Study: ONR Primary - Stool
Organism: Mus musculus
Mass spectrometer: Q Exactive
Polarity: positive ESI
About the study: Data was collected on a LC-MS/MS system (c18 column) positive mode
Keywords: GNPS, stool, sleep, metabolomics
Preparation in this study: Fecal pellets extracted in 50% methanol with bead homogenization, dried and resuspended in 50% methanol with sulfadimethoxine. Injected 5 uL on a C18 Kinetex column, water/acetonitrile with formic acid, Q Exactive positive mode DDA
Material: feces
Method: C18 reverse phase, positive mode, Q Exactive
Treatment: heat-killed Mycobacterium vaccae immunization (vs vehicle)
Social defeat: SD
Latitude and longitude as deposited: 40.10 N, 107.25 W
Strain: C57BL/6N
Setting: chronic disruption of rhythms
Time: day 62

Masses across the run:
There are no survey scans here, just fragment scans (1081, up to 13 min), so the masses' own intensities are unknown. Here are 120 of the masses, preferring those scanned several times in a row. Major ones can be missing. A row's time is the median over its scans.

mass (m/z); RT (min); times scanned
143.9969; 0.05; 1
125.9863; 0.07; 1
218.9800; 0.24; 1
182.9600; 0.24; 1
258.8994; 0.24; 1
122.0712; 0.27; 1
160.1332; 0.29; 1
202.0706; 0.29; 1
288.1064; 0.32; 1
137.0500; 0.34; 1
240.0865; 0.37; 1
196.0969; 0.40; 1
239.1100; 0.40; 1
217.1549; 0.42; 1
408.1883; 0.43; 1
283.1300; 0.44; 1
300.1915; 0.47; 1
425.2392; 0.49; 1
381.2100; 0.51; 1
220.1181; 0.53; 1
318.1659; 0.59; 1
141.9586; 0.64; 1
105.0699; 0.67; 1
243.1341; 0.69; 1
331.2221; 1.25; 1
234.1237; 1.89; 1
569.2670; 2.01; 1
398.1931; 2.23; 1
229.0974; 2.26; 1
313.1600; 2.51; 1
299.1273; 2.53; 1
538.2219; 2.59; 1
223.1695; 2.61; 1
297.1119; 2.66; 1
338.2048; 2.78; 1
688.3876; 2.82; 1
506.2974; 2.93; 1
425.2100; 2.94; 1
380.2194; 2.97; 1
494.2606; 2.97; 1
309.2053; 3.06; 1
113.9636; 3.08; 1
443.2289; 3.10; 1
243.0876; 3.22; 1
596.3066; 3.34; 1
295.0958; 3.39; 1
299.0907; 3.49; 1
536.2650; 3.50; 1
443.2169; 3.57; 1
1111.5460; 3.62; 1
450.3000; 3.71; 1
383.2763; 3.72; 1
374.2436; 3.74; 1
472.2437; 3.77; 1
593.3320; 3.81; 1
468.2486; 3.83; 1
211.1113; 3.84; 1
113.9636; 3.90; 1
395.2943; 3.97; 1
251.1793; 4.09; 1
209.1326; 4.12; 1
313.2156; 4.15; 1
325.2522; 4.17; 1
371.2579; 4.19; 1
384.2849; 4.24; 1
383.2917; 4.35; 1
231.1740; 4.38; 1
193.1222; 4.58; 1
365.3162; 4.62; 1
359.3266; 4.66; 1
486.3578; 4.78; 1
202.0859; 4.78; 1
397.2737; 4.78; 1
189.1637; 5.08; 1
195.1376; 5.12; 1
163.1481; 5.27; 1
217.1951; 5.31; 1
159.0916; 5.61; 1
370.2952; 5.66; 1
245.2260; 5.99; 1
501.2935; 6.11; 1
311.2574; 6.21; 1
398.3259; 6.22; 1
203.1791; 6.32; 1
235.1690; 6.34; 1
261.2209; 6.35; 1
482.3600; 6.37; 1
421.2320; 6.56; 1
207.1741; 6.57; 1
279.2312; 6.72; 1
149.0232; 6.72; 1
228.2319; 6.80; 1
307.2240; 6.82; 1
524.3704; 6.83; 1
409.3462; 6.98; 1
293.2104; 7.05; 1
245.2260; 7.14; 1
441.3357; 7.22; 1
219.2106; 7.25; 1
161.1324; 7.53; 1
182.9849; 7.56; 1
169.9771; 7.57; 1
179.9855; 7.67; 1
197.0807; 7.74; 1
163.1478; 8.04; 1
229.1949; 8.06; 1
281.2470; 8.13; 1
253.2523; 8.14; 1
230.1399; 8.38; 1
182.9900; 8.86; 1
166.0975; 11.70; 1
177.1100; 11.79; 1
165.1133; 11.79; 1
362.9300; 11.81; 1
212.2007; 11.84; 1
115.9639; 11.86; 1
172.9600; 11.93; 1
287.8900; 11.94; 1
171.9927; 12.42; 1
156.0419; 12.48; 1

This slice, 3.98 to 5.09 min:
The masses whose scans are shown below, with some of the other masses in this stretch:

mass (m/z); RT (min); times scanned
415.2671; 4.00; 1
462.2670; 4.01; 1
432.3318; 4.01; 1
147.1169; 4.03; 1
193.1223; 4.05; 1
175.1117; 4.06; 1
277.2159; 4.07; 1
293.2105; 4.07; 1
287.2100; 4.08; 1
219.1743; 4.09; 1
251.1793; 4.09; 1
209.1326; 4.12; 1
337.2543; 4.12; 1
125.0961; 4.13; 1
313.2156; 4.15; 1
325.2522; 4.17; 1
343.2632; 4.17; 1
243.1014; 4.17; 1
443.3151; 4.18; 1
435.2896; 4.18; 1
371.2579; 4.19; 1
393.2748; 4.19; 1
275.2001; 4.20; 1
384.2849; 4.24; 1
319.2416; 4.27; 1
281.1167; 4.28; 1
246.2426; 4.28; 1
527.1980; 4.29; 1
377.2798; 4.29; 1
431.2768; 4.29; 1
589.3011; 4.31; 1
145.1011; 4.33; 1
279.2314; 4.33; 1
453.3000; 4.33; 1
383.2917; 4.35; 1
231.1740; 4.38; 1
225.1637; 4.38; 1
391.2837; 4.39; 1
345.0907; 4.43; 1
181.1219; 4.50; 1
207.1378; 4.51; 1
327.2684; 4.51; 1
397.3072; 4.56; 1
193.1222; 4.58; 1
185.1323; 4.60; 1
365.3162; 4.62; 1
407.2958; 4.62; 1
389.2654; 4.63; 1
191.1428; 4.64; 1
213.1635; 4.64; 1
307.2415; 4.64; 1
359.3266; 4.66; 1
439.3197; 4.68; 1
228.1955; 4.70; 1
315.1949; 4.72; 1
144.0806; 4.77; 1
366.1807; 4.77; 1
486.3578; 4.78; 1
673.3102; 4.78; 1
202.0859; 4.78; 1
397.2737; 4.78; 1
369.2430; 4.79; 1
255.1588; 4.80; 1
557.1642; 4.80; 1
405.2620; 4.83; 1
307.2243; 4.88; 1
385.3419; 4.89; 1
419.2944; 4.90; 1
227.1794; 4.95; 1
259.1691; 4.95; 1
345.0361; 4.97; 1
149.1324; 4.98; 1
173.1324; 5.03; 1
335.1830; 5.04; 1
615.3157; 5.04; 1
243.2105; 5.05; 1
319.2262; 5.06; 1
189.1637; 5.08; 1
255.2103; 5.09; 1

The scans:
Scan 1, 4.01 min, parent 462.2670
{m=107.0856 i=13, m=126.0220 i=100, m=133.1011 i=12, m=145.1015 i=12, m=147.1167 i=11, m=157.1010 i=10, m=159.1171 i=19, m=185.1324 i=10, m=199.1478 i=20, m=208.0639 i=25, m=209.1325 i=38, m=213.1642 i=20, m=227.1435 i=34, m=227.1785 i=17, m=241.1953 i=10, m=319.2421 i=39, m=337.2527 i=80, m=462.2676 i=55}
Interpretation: Best ion formula, uncertain: C26H40NO4S+.
Assigned peaks:
  107.0856 C8H11+
  126.0220 C2H8NO3S+
  133.1011 C10H13+
  145.1015 C11H13+
  147.1167 C11H15+
  157.1010 C12H13+
  159.1171 C12H15+
  185.1324 C14H17+
  199.1478 C15H19+
  208.0639 C7H14NO4S+
  209.1325 C16H17+
  213.1642 C16H21+
  227.1435 C16H19O+
  227.1785 C17H23+
  241.1953 C18H25+
  319.2421 C24H31+
  337.2527 C24H33O+
  462.2676 C26H40NO4S+ (precursor)

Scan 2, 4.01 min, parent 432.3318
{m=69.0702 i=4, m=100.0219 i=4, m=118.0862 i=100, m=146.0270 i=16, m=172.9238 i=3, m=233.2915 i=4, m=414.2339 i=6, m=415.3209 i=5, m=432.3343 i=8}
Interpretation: Ranked ion formulas (unconfirmed): C23H46NO6+ 0.34. Fragments with one fitting formula: 118.0862 C5H12NO2+.

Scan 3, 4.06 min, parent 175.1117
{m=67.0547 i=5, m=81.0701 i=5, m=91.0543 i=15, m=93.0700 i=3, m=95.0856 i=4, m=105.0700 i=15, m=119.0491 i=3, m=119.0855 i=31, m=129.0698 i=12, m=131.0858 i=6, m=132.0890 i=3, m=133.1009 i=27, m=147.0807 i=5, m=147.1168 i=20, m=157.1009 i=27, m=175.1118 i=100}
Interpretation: Ion formula C12H15O+; adduct and structure open.
Assigned peaks:
  67.0547 C5H7+
  81.0701 C6H9+ (C6H6O lost)
  91.0543 C7H7+ (C5H8O lost)
  93.0700 C7H9+ (C5H6O lost)
  95.0856 C7H11+ (C5H4O lost)
  105.0700 C8H9+ (C4H6O lost)
  119.0491 C8H7O+ (C4H8 lost)
  119.0855 C9H11+ (C3H4O lost)
  129.0698 C10H9+ (C2H6O lost)
  131.0858 C10H11+ (C2H4O lost)
  133.1009 C10H13+ (C2H2O lost)
  147.0807 C10H11O+ (C2H4 lost)
  147.1168 C11H15+ (CO lost)
  157.1009 C12H13+ (H2O lost)
  175.1118 C12H15O+ (precursor)

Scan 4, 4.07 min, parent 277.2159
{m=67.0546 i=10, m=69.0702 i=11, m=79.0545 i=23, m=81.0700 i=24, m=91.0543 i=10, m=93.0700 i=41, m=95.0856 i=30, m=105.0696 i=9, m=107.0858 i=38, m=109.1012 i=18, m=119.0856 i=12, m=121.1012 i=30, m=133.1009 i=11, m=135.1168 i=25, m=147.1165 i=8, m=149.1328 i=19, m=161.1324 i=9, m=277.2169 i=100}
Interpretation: FA 18:3;O, C18H30O3, [M+H-H2O]+ (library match).
Assigned peaks:
  67.0546 C5H7+
  69.0702 C5H9+
  79.0545 C6H7+
  81.0700 C6H9+
  91.0543 C7H7+
  93.0700 C7H9+
  95.0856 C7H11+
  105.0696 C8H9+
  107.0858 C8H11+
  109.1012 C8H13+
  119.0856 C9H11+
  121.1012 C9H13+
  133.1009 C10H13+
  135.1168 C10H15+
  147.1165 C11H15+
  149.1328 C11H17+
  161.1324 C12H17+
  277.2169 C18H29O2+ (precursor)

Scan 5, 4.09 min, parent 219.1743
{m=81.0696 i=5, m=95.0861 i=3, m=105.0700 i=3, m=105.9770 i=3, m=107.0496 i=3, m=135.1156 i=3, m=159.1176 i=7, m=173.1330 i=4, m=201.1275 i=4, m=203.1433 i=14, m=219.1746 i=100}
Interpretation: Ion formula C15H23O+; adduct and structure open.
Assigned peaks:
  81.0696 C6H9+
  95.0861 C7H11+
  105.0700 C8H9+
  107.0496 C7H7O+
  159.1176 C12H15+ (C3H8O lost)
  173.1330 C13H17+ (C2H6O lost)
  203.1433 C14H19O+ (CH4 lost)
  219.1746 C15H23O+ (precursor)
Possible structures for C15H22O [M+H]+ (probability):
  0.12 3,5-Di-tert-butylbenzaldehyde, CC(C)(C)c1cc(C=O)cc(C(C)(C)C)c1
  0.03 4-non-8-enylphenol, C=CCCCCCCCc1ccc(O)cc1
  0.85 something else

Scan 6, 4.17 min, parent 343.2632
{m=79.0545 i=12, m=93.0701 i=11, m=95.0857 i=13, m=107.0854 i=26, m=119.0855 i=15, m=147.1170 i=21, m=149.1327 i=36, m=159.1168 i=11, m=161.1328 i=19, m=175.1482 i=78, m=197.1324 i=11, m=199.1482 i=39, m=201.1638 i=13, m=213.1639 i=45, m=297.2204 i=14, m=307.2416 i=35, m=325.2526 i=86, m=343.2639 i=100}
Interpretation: Ion formula C23H35O2+; adduct and structure open.
Assigned peaks:
  79.0545 C6H7+
  93.0701 C7H9+
  95.0857 C7H11+
  107.0854 C8H11+
  119.0855 C9H11+
  147.1170 C11H15+
  149.1327 C11H17+
  159.1168 C12H15+
  161.1328 C12H17+
  175.1482 C13H19+
  197.1324 C15H17+
  199.1482 C15H19+
  201.1638 C15H21+
  213.1639 C16H21+
  297.2204 C21H29O+ (C2H6O lost)
  307.2416 C23H31+ (2 H2O lost)
  325.2526 C23H33O+ (H2O lost)
  343.2639 C23H35O2+ (precursor)
Possible structures for C23H34O2 [M+H]+ (probability):
  0.23 CC12CCC(O)CC1CCC1C2CCC23CC4CC4C(=O)C2CCC13
  0.07 CC12CCC(O)CC1=CCC1C2CCC2(C)C1CC1CCCC(=O)C12
  0.04 C#CC1(O)CCC2(C)C(CCC3C2CCC2(C)C(C(C)=O)CCC32)C1
  0.66 something else

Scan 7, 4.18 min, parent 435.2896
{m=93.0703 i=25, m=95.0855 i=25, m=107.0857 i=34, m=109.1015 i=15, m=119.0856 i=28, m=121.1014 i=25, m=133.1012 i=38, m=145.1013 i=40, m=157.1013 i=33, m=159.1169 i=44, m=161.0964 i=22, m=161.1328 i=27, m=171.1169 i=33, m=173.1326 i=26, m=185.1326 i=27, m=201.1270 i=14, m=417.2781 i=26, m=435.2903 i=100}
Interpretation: Level 4: C29H39O3+.
Assigned peaks:
  93.0703 C7H9+
  95.0855 C7H11+
  107.0857 C8H11+
  109.1015 C8H13+
  119.0856 C9H11+
  121.1014 C9H13+
  133.1012 C10H13+
  145.1013 C11H13+
  157.1013 C12H13+
  159.1169 C12H15+
  161.0964 C11H13O+
  161.1328 C12H17+
  171.1169 C13H15+
  173.1326 C13H17+
  185.1326 C14H17+
  201.1270 C14H17O+
  417.2781 C29H37O2+ (H2O lost)
  435.2903 C29H39O3+ (precursor)

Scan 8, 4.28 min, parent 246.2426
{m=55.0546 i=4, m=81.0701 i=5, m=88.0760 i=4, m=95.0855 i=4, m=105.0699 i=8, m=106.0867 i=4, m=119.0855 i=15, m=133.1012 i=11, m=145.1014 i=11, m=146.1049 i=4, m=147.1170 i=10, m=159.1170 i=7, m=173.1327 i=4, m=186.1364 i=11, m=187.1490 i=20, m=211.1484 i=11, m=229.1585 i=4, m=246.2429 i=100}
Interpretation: Best ion formula, uncertain: C14H32NO2+.

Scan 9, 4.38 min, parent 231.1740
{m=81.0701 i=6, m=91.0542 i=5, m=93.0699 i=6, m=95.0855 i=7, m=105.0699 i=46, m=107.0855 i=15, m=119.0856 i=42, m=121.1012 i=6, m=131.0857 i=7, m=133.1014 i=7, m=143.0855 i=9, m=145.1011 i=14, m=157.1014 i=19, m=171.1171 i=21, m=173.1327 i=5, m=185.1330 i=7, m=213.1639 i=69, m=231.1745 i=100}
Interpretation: Ion formula C16H23O+; adduct and structure open.
Assigned peaks:
  81.0701 C6H9+
  91.0542 C7H7+
  93.0699 C7H9+
  95.0855 C7H11+
  105.0699 C8H9+
  107.0855 C8H11+
  119.0856 C9H11+
  121.1012 C9H13+
  131.0857 C10H11+
  133.1014 C10H13+ (C6H10O lost)
  143.0855 C11H11+ (C5H12O lost)
  145.1011 C11H13+ (C5H10O lost)
  157.1014 C12H13+ (C4H10O lost)
  171.1171 C13H15+ (C3H8O lost)
  173.1327 C13H17+ (C3H6O lost)
  185.1330 C14H17+ (C2H6O lost)
  213.1639 C16H21+ (H2O lost)
  231.1745 C16H23O+ (precursor)

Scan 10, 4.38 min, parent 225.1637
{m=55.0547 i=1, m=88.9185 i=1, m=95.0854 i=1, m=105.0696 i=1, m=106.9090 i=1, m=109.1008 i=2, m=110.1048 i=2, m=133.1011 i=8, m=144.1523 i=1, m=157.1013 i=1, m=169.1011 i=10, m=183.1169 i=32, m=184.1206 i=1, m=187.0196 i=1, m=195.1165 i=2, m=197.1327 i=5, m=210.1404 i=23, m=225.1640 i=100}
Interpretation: Ion formula C17H21+; adduct and structure open.
Assigned peaks:
  109.1008 C8H13+
  133.1011 C10H13+ (C7H8 lost)
  169.1011 C13H13+ (C4H8 lost)
  183.1169 C14H15+ (C3H6 lost)
  195.1165 C15H15+ (C2H6 lost)
  197.1327 C15H17+ (C2H4 lost)
  210.1404 C16H18+•
  225.1640 C17H21+ (precursor)

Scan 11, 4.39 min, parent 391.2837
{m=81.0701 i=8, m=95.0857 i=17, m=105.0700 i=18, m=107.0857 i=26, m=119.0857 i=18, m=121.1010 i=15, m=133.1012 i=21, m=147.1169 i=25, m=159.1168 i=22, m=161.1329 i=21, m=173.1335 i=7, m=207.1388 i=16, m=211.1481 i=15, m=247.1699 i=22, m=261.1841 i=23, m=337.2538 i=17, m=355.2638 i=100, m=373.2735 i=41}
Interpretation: Ion formula C24H39O4+; adduct and structure open.
Assigned peaks:
  81.0701 C6H9+
  95.0857 C7H11+
  105.0700 C8H9+
  107.0857 C8H11+
  119.0857 C9H11+
  121.1010 C9H13+
  133.1012 C10H13+
  147.1169 C11H15+
  159.1168 C12H15+
  161.1329 C12H17+
  173.1335 C13H17+
  207.1388 C13H19O2+
  211.1481 C16H19+
  247.1699 C16H23O2+
  261.1841 C17H25O2+
  337.2538 C24H33O+ (3 H2O lost)
  355.2638 C24H35O2+ (2 H2O lost)
  373.2735 C24H37O3+ (H2O lost)

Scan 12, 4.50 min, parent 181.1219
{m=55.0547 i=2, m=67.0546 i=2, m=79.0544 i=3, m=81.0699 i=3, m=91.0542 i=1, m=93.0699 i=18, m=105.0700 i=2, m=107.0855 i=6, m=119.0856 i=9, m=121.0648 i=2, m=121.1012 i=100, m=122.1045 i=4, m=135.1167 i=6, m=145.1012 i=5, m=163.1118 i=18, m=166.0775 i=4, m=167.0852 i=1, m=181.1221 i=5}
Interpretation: C11H17O2+; most likely C11H16O2 as [M+H]+. No structure assigned.
Assigned peaks:
  93.0699 C7H9+ (C4H8O2 lost)
  107.0855 C8H11+ (C3H6O2 lost)
  119.0856 C9H11+ (C2H6O2 lost)
  121.1012 C9H13+ (C2H4O2 lost)
  135.1167 C10H15+ (CH2O2 lost)
  145.1012 C11H13+ (2 H2O lost)
  163.1118 C11H15O+ (H2O lost)
  181.1221 C11H17O2+ (precursor)

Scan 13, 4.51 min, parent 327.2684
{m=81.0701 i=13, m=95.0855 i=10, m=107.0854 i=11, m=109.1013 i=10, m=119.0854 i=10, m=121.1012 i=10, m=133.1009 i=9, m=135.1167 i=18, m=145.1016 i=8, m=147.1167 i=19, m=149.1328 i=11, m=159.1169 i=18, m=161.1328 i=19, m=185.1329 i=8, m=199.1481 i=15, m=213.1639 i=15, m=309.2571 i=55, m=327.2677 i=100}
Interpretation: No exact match. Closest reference: Lithocholic acid, CC(CCC(=O)O)C1CCC2C3CCC4CC(O)CCC4(C)C3CCC12C ([M+H-2H2O]+ 341.2839), shifted by -14.0157 (-CH2). That gives C23H35O+. The link is tentative.
Assigned peaks:
  81.0701 C6H9+
  95.0855 C7H11+
  107.0854 C8H11+
  109.1013 C8H13+
  119.0854 C9H11+
  121.1012 C9H13+
  133.1009 C10H13+
  135.1167 C10H15+
  145.1016 C11H13+
  147.1167 C11H15+
  149.1328 C11H17+
  159.1169 C12H15+
  161.1328 C12H17+
  185.1329 C14H17+
  199.1481 C15H19+
  213.1639 C16H21+
  309.2571 C23H33+ (H2O lost)
  327.2677 C23H35O+ (precursor)

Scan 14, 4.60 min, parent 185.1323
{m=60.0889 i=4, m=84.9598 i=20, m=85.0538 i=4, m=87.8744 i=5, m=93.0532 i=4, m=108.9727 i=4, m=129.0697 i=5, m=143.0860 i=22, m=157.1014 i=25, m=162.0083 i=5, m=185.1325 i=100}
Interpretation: Best ion formula, uncertain: C14H17+.
Assigned peaks:
  129.0697 C10H9+ (C4H8 lost)
  143.0860 C11H11+ (C3H6 lost)
  157.1014 C12H13+ (C2H4 lost)
  185.1325 C14H17+ (precursor)

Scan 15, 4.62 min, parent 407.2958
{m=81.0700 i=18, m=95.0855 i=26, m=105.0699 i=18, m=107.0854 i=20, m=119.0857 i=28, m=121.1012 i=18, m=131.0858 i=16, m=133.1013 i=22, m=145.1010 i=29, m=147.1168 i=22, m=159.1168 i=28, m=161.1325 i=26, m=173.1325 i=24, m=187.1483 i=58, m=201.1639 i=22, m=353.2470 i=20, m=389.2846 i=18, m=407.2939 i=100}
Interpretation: Ranked ion formulas (unconfirmed): C28H39O2+ 0.80. If C28H39O2+: assigned ions: 389.2846 C28H37O+, 353.2470 C24H33O2+, 201.1639 C15H21+, 187.1483 C14H19+, 173.1325 C13H17+, 161.1325 C12H17+, 159.1168 C12H15+, 147.1168 C11H15+, 145.1010 C11H13+, 133.1013 C10H13+, 131.0858 C10H11+, 121.1012 C9H13+, 119.0857 C9H11+, 107.0854 C8H11+, 105.0699 C8H9+, 95.0855 C7H11+, 81.0700 C6H9+. Mass differences fit H2O to 389.2846.

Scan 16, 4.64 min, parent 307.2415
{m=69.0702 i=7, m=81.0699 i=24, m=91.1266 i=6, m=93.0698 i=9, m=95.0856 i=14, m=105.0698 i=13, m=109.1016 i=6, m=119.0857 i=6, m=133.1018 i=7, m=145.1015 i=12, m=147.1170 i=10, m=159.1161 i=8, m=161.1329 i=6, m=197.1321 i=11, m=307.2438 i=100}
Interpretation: Best ion formula, uncertain: C23H31+.
Assigned peaks:
  69.0702 C5H9+
  81.0699 C6H9+
  93.0698 C7H9+
  95.0856 C7H11+
  105.0698 C8H9+
  109.1016 C8H13+
  119.0857 C9H11+
  133.1018 C10H13+
  145.1015 C11H13+
  147.1170 C11H15+
  159.1161 C12H15+
  161.1329 C12H17+
  197.1321 C15H17+
  307.2438 C23H31+ (precursor)

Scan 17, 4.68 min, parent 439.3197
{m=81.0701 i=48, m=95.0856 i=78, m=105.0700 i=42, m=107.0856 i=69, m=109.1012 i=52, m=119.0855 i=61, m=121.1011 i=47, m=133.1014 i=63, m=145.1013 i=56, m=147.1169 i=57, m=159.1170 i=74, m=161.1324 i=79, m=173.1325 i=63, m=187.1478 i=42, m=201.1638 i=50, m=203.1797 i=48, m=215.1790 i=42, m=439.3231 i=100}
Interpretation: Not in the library, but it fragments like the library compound (CC(=CCCC(C)C1CCC2(C)C3=CCC4C(C)(C)C(=O)CCC4(C)C3CCC12C)C(=O)O) offset by -16.0313 = -CH4. Ion C29H43O3+, neutral C29H42O3. The formula is firmer than the structure.
Assigned peaks:
  81.0701 C6H9+
  95.0856 C7H11+
  105.0700 C8H9+
  107.0856 C8H11+
  109.1012 C8H13+
  119.0855 C9H11+
  121.1011 C9H13+
  133.1014 C10H13+
  145.1013 C11H13+
  147.1169 C11H15+
  159.1170 C12H15+
  161.1324 C12H17+
  173.1325 C13H17+
  187.1478 C14H19+
  201.1638 C15H21+
  203.1797 C15H23+
  215.1790 C16H23+
  439.3231 C29H43O3+ (precursor)

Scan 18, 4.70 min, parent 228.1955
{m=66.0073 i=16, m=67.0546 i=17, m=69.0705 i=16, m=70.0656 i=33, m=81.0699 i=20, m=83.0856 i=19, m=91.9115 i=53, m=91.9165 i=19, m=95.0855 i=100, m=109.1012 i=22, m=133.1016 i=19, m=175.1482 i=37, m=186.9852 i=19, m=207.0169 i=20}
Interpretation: Ion formula C13H26NO2+; adduct and structure open.
Assigned peaks:
  67.0546 C5H7+
  69.0705 C5H9+
  70.0656 C4H8N+
  81.0699 C6H9+
  83.0856 C6H11+
  95.0855 C7H11+
  109.1012 C8H13+
  133.1016 C10H13+
  175.1482 C13H19+ (2 H2O + NH3 lost)

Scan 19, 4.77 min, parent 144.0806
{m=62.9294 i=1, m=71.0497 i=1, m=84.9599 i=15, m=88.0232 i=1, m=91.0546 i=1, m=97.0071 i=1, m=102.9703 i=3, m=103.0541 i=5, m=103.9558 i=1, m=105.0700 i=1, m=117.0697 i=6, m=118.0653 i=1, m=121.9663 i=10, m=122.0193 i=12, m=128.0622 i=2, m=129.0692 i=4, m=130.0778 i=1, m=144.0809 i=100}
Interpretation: Best ion formula, uncertain: C10H10N+. The call may need more than this one scan.

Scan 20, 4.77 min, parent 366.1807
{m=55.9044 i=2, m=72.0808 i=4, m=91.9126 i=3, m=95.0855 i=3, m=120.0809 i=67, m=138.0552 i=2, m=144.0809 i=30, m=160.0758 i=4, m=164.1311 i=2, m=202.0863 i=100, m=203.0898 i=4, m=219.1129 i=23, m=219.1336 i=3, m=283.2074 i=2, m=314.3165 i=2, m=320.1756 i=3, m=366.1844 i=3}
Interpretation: Ion formula C21H24N3O3+; adduct and structure open. Likely class: Carboxylic acids and derivatives.
Assigned peaks:
  72.0808 C4H10N+
  120.0809 C8H10N+
  144.0809 C10H10N+
  202.0863 C12H12NO2+
  219.1129 C12H15N2O2+
  366.1844 C21H24N3O3+ (precursor)

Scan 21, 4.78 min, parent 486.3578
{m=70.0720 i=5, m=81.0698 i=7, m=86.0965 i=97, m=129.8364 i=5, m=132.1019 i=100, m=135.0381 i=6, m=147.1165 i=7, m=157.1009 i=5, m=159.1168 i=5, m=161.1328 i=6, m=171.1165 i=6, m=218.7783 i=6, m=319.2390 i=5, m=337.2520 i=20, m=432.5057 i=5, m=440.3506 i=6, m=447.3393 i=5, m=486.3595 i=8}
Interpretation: Ion formula C30H48NO4+; adduct and structure open. Likely class: Steroids and steroid derivatives.
Assigned peaks:
  81.0698 C6H9+
  86.0965 C5H12N+
  132.1019 C6H14NO2+
  147.1165 C11H15+
  157.1009 C12H13+
  159.1168 C12H15+
  161.1328 C12H17+
  171.1165 C13H15+
  337.2520 C24H33O+
  440.3506 C29H46NO2+ (CH2O2 lost)
  486.3595 C30H48NO4+ (precursor)

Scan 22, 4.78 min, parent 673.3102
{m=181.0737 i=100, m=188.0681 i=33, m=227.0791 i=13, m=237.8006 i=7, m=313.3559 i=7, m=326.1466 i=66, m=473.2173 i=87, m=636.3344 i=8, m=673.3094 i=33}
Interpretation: C37H42N6NaO5+; most likely C37H42N6O5 as [M+Na]+. No structure assigned.
Assigned peaks:
  181.0737 C10H10N2Na+
  188.0681 C9H11NNaO2+
  227.0791 C11H12N2NaO2+
  673.3094 C37H42N6NaO5+ (precursor)

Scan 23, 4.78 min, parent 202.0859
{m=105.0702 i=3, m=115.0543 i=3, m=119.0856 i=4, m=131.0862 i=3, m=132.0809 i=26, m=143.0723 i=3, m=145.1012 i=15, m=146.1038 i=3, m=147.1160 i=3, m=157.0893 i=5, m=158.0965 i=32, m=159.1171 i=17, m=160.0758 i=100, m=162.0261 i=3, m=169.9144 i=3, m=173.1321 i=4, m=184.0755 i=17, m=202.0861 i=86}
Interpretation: Ion formula C12H12NO2+; adduct and structure open.
Assigned peaks:
  132.0809 C9H10N+ (C3H2O2 lost)
  158.0965 C11H12N+ (CO2 lost)
  160.0758 C10H10NO+ (C2H2O lost)
  184.0755 C12H10NO+ (H2O lost)
  202.0861 C12H12NO2+ (precursor)

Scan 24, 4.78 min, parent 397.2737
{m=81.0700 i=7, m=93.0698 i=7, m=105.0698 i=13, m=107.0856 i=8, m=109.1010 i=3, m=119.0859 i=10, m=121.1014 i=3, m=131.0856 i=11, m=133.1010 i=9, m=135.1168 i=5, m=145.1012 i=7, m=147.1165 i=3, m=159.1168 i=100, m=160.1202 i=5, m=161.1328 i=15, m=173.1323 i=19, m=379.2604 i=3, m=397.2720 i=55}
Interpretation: Best ion formula, uncertain: C26H37O3+.
Assigned peaks:
  81.0700 C6H9+
  93.0698 C7H9+
  105.0698 C8H9+
  107.0856 C8H11+
  119.0859 C9H11+
  131.0856 C10H11+
  133.1010 C10H13+
  135.1168 C10H15+
  145.1012 C11H13+
  159.1168 C12H15+
  161.1328 C12H17+
  173.1323 C13H17+
  397.2720 C26H37O3+ (precursor)

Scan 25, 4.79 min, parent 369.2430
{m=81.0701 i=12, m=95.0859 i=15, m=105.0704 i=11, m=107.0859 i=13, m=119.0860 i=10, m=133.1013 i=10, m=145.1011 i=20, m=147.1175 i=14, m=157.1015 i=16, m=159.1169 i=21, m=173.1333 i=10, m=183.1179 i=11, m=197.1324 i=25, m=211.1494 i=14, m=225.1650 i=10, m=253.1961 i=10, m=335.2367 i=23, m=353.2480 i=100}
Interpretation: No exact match. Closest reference: a known compound, CC(C=CC(=O)O)C1CCC2C3C(=O)CC4CC(O)CCC4(C)C3CCC12C ([M+H-H2O]+ 371.2581), shifted by -2.0157 (-H2). That gives C24H33O3+. The scaffold is a hypothesis.
Assigned peaks:
  105.0704 C8H9+
  107.0859 C8H11+
  119.0860 C9H11+
  133.1013 C10H13+
  145.1011 C11H13+
  147.1175 C11H15+
  157.1015 C12H13+
  159.1169 C12H15+
  173.1333 C13H17+
  197.1324 C15H17+
  253.1961 C19H25+

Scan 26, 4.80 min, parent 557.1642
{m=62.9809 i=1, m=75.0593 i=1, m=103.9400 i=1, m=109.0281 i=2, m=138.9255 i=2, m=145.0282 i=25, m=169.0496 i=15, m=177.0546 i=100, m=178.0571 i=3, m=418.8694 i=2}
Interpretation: Ion formula C28H29O12+; adduct and structure open.
Assigned peaks:
  145.0282 C9H5O2+
  169.0496 C8H9O4+
  177.0546 C10H9O3+

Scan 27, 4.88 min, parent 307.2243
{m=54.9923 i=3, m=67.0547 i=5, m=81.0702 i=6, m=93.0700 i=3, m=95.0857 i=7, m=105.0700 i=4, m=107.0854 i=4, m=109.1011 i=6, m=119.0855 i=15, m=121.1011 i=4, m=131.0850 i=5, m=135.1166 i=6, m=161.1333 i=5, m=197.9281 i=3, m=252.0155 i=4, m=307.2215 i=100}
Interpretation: Ranked ion formulas (unconfirmed): C17H32NaO3+ 0.10. Fragments with one fitting formula: 131.0850 C10H11+, 109.1011 C8H13+, 107.0854 C8H11+, 105.0700 C8H9+, 95.0857 C7H11+, 93.0700 C7H9+, 81.0702 C6H9+, 67.0547 C5H7+.

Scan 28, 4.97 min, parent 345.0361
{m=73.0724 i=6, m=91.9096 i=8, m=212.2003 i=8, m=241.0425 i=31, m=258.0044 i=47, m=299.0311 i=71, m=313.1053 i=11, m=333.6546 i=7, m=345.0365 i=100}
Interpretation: C16H13N2O3S2+; most likely C16H12N2O3S2 as [M+H]+. No structure assigned.
Assigned peaks:
  241.0425 C13H9N2OS+
  258.0044 C13H8NOS2+ (C3H5NO2 lost)
  299.0311 C15H11N2OS2+ (CH2O2 lost)
  345.0365 C16H13N2O3S2+ (precursor)
Possible structures for C16H12N2O3S2 [M+H]+ (probability):
  0.12 O=C(O)C1CSC(C2=NC3=CC(C=c4cc(O)ccc4=C3)S2)=N1
  0.10 COc1ccc2c(ccc3nc(C4=NC(C(=O)O)CS4)sc32)c1 (in silico)
  0.03 O=C(O)C1CSC(c2cc(O)c3c(c2)Sc2ccccc2N3)=N1 (in silico)
  0.75 something else

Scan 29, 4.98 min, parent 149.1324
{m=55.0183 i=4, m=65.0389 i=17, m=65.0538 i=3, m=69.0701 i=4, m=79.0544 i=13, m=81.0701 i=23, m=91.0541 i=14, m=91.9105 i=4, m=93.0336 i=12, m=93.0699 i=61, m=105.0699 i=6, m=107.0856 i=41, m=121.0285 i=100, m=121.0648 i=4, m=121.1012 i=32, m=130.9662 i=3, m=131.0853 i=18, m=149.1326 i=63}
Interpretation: Ion formula C11H17+; adduct and structure open.
Assigned peaks:
  65.0389 C5H5+ (C6H12 lost)
  69.0701 C5H9+ (C6H8 lost)
  79.0544 C6H7+ (C5H10 lost)
  81.0701 C6H9+ (C5H8 lost)
  91.0541 C7H7+ (C4H10 lost)
  93.0699 C7H9+ (C4H8 lost)
  105.0699 C8H9+ (C3H8 lost)
  107.0856 C8H11+ (C3H6 lost)
  121.1012 C9H13+ (C2H4 lost)
  149.1326 C11H17+ (precursor)

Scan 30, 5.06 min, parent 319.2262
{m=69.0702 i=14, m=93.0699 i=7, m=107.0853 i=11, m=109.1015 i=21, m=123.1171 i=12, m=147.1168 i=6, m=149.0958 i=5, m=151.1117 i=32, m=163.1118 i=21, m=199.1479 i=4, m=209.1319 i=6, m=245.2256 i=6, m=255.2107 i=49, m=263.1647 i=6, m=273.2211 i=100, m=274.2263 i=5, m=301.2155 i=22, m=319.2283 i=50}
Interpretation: C20H31O3+; most likely C20H30O3 as [M+H]+. No structure assigned.
Assigned peaks:
  69.0702 C5H9+
  93.0699 C7H9+
  107.0853 C8H11+
  109.1015 C8H13+
  123.1171 C9H15+
  147.1168 C11H15+
  149.0958 C10H13O+
  151.1117 C10H15O+
  163.1118 C11H15O+
  199.1479 C15H19+
  245.2256 C18H29+ (C2H2O3 lost)
  255.2107 C19H27+ (CH2O2 + H2O lost)
  263.1647 C16H23O3+ (C4H8 lost)
  273.2211 C19H29O+ (CH2O2 lost)
  301.2155 C20H29O2+ (H2O lost)
  319.2283 C20H31O3+ (precursor)
Possible structures (probability):
  0.12 Isosteviol, CC12CCC3C(CCC4C(C)(C(=O)O)CCCC34C)(CC1=O)C2 as [M+H]+
  0.09 Steviol, C=C1CC23CCC4C(C)(C(=O)O)CCCC4(C)C2CCC1(O)C3 as [M+H]+
  0.07 C=C1CCC2C(C)(C(=O)O)CCCC2(C)C1CCC(=CCO)CO as [M+H-H2O]+
  0.05 CC(C)C1=CC2(O)CCC3C(C)(C)CCCC34C(=O)OC24CC1 as [M+H]+
  0.67 something else

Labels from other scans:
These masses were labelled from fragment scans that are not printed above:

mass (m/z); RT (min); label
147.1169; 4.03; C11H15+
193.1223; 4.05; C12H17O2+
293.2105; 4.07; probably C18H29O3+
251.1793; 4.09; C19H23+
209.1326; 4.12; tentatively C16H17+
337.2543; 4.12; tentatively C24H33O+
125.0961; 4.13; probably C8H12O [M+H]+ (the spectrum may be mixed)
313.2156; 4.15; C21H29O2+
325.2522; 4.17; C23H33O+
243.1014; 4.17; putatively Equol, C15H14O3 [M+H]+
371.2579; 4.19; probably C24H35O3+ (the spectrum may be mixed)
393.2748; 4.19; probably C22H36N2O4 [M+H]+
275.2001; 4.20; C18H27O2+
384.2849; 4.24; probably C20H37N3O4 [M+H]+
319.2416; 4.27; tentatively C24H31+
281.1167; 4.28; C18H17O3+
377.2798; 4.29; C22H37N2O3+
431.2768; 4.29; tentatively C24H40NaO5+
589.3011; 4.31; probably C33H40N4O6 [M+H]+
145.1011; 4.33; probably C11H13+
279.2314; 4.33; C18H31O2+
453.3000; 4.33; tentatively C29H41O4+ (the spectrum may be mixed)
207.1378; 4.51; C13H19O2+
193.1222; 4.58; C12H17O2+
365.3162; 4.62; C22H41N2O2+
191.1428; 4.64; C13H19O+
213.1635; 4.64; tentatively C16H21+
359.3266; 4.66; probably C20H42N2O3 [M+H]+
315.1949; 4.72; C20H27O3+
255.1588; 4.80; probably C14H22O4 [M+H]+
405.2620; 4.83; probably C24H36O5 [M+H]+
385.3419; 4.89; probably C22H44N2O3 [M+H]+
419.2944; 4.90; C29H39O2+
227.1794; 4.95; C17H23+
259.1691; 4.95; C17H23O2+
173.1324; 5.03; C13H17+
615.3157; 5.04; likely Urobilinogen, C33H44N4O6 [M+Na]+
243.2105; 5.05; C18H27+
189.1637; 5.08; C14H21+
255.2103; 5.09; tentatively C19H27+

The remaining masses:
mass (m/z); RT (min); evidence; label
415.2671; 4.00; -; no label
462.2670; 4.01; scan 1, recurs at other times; tentatively C26H40NO4S+ (perhaps background, or a peak's tail)
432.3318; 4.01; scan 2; no label
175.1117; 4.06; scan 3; C12H15O+
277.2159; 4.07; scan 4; putatively FA 18:3;O, C18H30O3 [M+H-H2O]+
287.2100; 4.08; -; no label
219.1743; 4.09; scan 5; C15H23O+
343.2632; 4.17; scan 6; C23H35O2+
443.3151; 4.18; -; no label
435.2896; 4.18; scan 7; C29H39O3+
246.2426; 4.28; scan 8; tentatively C14H32NO2+
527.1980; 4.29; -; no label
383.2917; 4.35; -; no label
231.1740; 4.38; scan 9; C16H23O+
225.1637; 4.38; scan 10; C17H21+
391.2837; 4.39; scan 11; C24H39O4+
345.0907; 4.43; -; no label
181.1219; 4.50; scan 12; probably C11H16O2 [M+H]+
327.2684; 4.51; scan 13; C23H35O+
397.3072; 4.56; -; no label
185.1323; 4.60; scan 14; tentatively C14H17+
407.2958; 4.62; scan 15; no label
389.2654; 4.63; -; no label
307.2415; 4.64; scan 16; tentatively C23H31+
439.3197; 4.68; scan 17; C29H43O3+
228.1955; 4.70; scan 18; C13H26NO2+
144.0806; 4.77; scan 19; tentatively C10H10N+
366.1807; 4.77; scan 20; C21H24N3O3+
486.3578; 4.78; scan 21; C30H48NO4+
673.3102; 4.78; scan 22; probably C37H42N6O5 [M+Na]+
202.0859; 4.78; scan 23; C12H12NO2+
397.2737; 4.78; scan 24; tentatively C26H37O3+
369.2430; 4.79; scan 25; C24H33O3+
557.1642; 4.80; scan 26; C28H29O12+
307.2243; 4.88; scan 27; no label
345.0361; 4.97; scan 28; probably C16H12N2O3S2 [M+H]+
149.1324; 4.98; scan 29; C11H17+
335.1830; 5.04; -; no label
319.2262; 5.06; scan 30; probably C20H30O3 [M+H]+